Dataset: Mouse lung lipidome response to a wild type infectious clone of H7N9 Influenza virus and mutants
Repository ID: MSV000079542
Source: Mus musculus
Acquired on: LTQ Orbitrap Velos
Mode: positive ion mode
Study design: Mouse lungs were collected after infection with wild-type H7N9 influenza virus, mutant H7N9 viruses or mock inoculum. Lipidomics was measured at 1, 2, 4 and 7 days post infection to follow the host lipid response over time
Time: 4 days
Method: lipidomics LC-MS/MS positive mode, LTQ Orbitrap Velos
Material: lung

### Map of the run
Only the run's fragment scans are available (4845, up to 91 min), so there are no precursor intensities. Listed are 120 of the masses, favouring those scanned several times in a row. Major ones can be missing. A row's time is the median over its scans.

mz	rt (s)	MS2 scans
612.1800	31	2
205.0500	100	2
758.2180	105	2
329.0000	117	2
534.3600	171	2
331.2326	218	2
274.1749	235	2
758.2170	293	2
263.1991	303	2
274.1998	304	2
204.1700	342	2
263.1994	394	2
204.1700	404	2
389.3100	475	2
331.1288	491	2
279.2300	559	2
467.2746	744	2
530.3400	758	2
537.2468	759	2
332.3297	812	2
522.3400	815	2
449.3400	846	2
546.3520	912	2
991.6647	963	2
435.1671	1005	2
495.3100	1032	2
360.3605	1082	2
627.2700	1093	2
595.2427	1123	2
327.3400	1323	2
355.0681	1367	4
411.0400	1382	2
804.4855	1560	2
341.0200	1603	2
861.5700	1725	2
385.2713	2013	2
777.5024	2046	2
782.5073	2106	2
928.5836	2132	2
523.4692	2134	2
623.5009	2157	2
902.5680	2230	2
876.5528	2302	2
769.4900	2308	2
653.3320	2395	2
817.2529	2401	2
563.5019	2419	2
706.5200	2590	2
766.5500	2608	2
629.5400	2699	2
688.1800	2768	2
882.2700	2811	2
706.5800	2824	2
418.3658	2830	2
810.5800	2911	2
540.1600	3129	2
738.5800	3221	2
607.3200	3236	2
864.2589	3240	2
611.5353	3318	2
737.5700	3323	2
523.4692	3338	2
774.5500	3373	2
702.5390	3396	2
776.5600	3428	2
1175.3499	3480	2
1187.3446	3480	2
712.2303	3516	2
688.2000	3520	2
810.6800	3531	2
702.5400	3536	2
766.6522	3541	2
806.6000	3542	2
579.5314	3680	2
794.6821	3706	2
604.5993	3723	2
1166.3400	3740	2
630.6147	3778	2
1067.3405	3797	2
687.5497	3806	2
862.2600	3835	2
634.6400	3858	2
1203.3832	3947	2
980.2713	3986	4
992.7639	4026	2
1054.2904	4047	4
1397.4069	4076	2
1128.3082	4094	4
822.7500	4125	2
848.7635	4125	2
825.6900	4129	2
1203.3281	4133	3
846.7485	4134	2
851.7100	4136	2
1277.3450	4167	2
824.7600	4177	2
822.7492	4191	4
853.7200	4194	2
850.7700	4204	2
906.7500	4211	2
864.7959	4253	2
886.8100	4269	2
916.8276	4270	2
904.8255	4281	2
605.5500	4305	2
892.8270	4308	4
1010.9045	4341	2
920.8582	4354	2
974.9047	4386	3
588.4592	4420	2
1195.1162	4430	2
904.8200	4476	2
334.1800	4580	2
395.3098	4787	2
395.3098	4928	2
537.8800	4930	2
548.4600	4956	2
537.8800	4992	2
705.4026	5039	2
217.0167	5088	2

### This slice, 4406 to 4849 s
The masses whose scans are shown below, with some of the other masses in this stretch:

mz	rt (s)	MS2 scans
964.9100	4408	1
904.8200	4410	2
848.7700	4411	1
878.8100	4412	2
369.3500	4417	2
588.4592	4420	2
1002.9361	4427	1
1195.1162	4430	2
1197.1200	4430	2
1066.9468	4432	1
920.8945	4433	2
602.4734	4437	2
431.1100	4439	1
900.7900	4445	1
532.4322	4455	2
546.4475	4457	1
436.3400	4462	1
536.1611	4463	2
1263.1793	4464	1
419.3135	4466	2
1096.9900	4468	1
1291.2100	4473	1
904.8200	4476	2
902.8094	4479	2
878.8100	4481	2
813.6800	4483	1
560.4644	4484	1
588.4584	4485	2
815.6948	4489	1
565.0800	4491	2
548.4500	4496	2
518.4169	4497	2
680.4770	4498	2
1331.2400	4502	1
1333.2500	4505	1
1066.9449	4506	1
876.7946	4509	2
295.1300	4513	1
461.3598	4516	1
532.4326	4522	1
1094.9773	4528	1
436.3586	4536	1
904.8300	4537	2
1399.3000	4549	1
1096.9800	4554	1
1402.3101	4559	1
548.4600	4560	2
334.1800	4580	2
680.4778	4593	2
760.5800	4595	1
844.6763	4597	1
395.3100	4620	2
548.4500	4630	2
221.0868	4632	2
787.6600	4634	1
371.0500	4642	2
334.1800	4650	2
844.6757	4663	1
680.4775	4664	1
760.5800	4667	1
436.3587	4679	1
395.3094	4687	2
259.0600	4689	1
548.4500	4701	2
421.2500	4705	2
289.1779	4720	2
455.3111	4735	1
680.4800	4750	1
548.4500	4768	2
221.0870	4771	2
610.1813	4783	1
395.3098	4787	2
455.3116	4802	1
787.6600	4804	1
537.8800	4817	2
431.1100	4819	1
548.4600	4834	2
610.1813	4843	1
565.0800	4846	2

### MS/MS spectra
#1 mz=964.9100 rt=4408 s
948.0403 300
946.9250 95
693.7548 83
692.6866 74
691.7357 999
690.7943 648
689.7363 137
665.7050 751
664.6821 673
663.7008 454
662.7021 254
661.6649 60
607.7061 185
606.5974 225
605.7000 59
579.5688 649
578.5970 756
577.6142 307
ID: Tentative composition C61H120NO6+. The selected precursor is its M+2 isotope peak.

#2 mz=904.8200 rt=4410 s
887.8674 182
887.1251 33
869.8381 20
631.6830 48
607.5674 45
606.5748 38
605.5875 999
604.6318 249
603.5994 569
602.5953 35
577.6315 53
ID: Tentative composition C57H108NO6+. The selected precursor is its M+2 isotope peak.

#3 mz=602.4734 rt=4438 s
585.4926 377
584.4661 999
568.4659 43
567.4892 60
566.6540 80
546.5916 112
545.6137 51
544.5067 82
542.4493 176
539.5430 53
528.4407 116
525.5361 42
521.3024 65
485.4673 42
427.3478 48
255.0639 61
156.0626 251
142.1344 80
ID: The ion is C37H64NO5+. Estimated probability 0.90.
Peak assignments: 584.4661 = C37H62NO4+ loss of H2O; 528.4407 = C34H58NO3+ loss of C3H6O2

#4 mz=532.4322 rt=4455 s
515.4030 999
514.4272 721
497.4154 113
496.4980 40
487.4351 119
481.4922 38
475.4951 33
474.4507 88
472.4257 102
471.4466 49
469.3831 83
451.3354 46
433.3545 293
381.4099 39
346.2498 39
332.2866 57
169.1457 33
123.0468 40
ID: Tentative composition C33H58NO4+.

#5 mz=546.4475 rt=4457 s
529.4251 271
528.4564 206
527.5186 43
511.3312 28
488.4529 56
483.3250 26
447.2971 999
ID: Tentative composition C34H60NO4+. This scan alone may not settle the call. Much of the strong signal is not assigned to this ion.

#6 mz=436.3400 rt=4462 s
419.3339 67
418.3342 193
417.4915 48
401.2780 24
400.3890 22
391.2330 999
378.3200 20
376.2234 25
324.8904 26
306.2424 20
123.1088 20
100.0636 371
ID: Tentative composition C26H46NO4+. Much of the strong signal is not assigned to this ion.

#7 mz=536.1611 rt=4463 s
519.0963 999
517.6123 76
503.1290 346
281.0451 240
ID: Likely siloxane background ion. This scan alone may not settle the call. Estimated probability 0.93.

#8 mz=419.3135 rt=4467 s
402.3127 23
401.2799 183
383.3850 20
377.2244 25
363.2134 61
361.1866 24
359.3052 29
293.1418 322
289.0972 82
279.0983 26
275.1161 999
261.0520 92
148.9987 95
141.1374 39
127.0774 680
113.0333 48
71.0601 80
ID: Tentative composition C26H43O4+. This scan alone may not settle the call. Much of the strong signal is not assigned to this ion.

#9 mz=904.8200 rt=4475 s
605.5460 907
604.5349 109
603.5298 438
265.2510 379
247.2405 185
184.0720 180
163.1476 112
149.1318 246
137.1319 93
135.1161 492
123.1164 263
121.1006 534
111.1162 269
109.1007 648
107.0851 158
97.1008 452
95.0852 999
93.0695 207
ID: Tentative composition C57H108NO6+.

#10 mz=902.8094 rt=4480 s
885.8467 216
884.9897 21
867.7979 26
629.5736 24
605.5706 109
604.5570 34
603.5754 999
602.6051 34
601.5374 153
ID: The ion is C57H108NO6+. This scan alone may not settle the call.

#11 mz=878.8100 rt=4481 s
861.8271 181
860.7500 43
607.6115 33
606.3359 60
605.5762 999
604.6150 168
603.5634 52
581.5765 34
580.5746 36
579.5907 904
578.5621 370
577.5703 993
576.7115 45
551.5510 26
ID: The ion is C55H108NO6+. This scan alone may not settle the call.

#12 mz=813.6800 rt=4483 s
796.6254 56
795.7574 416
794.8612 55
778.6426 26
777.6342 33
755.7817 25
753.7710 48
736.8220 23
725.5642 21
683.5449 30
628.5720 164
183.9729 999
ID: Tentative composition C47H94N2O6P+. This scan alone may not settle the call. Much of the strong signal is not assigned to this ion.

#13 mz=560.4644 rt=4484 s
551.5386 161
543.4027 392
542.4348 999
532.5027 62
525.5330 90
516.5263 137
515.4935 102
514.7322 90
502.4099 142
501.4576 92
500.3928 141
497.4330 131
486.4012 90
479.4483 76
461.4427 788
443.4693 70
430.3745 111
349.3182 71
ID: The ion is C35H62NO4+. This scan alone may not settle the call.

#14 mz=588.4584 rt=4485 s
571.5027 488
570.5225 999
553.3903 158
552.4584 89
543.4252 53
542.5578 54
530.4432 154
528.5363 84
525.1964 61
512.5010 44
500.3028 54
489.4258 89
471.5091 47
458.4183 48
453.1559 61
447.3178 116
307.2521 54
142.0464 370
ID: Tentative composition C36H62NO5+. This scan alone may not settle the call. Much of the strong signal is not assigned to this ion.

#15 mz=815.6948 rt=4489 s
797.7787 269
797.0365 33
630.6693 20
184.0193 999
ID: Tentative composition C47H96N2O6P+.

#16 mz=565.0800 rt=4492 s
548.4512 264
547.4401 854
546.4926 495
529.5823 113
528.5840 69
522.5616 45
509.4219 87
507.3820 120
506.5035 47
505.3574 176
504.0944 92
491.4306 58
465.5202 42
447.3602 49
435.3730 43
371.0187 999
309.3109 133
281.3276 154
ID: Tentative composition C16H27N2O16P2+. This scan alone may not settle the call. Much of the strong signal is not assigned to this ion.

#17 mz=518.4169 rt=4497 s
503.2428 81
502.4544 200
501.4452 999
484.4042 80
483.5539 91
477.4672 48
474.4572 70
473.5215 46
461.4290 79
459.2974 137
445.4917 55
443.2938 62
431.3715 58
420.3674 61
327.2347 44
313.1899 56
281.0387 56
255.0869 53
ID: Tentative composition C32H56NO4+. Much of the strong signal is not assigned to this ion.

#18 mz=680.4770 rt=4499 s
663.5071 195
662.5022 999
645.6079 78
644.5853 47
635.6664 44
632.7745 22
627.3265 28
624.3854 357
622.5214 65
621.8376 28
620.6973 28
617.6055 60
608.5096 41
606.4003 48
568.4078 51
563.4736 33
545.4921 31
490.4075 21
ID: Tentative composition C42H67NO4P+. This ion alone may not settle the call. Much of the strong signal is not assigned to this ion.

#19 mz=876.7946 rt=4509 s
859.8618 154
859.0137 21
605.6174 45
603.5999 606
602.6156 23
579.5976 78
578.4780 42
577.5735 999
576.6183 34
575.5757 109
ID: The ion is C55H106NO6+. This scan alone may not settle the call.

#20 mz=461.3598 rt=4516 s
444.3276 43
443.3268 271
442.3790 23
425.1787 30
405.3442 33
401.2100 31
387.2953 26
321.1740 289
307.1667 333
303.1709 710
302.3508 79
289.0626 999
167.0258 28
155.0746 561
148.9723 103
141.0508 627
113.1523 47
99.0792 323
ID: The ion is C29H49O4+. This scan alone may not settle the call. Much of the strong signal is not assigned to this ion.

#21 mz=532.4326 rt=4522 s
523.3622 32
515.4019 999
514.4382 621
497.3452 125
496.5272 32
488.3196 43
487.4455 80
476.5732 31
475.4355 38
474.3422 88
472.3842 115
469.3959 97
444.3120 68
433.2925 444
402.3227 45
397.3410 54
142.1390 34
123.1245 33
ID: Tentative composition C33H58NO4+.

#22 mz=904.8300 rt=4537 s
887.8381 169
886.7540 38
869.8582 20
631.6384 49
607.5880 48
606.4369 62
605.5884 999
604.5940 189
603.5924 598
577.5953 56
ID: The ion is C57H110NO6+. This scan alone may not settle the call.

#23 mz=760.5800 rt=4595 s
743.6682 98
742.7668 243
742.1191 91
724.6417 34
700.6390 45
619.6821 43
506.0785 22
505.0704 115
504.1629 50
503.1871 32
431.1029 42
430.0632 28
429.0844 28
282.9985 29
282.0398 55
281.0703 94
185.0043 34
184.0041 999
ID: Tentative composition C42H83NO8P+.

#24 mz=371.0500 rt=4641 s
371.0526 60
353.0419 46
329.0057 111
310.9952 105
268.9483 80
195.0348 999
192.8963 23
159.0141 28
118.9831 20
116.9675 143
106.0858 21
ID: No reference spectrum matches. Candidate ion formulas, none certain: C15H16FN2O4S2+, score 0.36.

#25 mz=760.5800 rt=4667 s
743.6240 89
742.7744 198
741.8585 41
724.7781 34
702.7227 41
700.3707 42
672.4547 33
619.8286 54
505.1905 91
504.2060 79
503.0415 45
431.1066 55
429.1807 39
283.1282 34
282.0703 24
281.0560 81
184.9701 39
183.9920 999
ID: The ion is C42H83NO8P+. Estimated probability 0.94. Class: Glycerophospholipids.
Peak assignments: 281.0560 = C13H14O5P+; 183.9920 = C7H5O4P+•

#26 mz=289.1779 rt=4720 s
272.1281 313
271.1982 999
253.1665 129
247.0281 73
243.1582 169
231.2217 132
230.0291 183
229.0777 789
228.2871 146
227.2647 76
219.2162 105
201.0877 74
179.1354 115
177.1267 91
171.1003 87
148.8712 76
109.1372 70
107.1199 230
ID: Tentative composition C18H25O3+. Much of the strong signal is not assigned to this ion.

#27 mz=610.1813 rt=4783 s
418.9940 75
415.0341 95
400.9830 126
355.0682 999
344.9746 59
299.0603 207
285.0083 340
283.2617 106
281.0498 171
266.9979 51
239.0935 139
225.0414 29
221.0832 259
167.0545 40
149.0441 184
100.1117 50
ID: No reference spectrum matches. No confident formula. By mass alone: 149.0441 C5H9O5+, 100.1117 C6H14N+.

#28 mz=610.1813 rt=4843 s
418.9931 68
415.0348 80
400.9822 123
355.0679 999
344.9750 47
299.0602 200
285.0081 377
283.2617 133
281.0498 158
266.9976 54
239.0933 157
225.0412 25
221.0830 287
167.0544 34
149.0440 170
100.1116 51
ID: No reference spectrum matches. No confident formula. By mass alone: 149.0440 C5H9O5+, 100.1116 C6H14N+.

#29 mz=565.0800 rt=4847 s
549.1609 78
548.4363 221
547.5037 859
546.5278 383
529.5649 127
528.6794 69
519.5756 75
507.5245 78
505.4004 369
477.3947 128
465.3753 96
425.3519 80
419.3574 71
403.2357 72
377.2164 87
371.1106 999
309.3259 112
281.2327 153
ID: Tentatively dTDP-D-glucose, Cc1cn(C2CC(O)C(COP(=O)(O)OP(=O)(O)OC3OC(CO)C(O)C(O)C3O)O2)c(=O)[nH]c1=O or a related isomer (C16H26N2O16P2, [M+H]+).

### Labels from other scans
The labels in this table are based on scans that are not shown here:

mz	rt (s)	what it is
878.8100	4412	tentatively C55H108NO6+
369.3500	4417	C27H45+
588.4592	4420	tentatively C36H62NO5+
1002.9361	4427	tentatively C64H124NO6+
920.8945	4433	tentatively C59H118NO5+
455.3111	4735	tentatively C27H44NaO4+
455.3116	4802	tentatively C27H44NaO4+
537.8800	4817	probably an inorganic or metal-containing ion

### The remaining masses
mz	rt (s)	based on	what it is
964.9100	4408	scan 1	perhaps an isotope peak of C61H120NO6+
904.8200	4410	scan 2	perhaps an isotope peak of C57H108NO6+
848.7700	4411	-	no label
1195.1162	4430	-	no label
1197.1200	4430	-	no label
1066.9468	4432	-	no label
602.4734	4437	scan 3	C37H64NO5+
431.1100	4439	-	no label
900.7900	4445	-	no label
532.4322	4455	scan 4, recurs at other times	tentatively C33H58NO4+ (perhaps background, or a peak's tail)
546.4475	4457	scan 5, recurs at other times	tentatively C34H60NO4+ (the spectrum may be mixed) (perhaps background, or a peak's tail)
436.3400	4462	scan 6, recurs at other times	tentatively C26H46NO4+ (the spectrum may be mixed) (perhaps background, or a peak's tail)
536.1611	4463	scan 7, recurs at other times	probably a siloxane background ion (perhaps background, or a peak's tail)
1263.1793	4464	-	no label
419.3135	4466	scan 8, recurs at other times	tentatively C26H43O4+ (the spectrum may be mixed) (perhaps background, or a peak's tail)
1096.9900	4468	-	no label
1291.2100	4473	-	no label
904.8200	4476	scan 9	perhaps an isotope peak of C57H108NO6+
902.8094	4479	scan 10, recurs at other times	probably C57H108NO6+ (perhaps background, or a peak's tail)
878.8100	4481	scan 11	probably C55H108NO6+
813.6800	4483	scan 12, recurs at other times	tentatively C47H94N2O6P+ (the spectrum may be mixed) (perhaps background, or a peak's tail)
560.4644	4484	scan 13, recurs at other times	probably C35H62NO4+ (perhaps background, or a peak's tail)
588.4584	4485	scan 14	tentatively C36H62NO5+ (the spectrum may be mixed)
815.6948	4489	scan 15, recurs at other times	tentatively C47H96N2O6P+ (perhaps background, or a peak's tail)
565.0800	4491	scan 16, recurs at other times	tentatively C16H27N2O16P2+ (the spectrum may be mixed) (perhaps background, or a peak's tail)
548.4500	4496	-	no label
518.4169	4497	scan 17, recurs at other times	tentatively C32H56NO4+ (the spectrum may be mixed) (perhaps background, or a peak's tail)
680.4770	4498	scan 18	tentatively C42H67NO4P+ (the spectrum may be mixed)
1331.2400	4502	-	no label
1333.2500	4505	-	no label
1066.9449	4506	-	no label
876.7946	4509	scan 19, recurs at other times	probably C55H106NO6+ (perhaps background, or a peak's tail)
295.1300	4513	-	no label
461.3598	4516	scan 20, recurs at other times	probably C29H49O4+ (the spectrum may be mixed) (perhaps background, or a peak's tail)
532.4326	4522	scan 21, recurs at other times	tentatively C33H58NO4+ (perhaps background, or a peak's tail)
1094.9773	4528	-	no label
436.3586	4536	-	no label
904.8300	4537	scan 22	probably C57H110NO6+
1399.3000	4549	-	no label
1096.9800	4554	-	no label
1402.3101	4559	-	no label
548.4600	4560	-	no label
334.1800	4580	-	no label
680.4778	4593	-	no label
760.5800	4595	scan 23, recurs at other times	tentatively C42H83NO8P+ (perhaps background, or a peak's tail)
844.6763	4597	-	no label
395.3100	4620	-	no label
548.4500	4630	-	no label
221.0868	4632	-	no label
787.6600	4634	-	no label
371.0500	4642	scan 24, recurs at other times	no label (perhaps background, or a peak's tail)
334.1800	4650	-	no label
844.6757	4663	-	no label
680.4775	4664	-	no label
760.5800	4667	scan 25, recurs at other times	C42H83NO8P+ (perhaps background, or a peak's tail)
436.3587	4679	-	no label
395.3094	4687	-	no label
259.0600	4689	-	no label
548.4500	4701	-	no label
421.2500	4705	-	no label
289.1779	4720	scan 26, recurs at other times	tentatively C18H25O3+ (the spectrum may be mixed) (perhaps background, or a peak's tail)
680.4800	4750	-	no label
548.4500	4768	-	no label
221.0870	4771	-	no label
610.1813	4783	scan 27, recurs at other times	no label (perhaps background, or a peak's tail)
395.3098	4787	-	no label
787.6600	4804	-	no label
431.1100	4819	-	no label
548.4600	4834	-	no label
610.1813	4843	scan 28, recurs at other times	no label (perhaps background, or a peak's tail)
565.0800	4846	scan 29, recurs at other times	tentatively dTDP-D-glucose or an isomer, C16H26N2O16P2 [M+H]+ (perhaps background, or a peak's tail)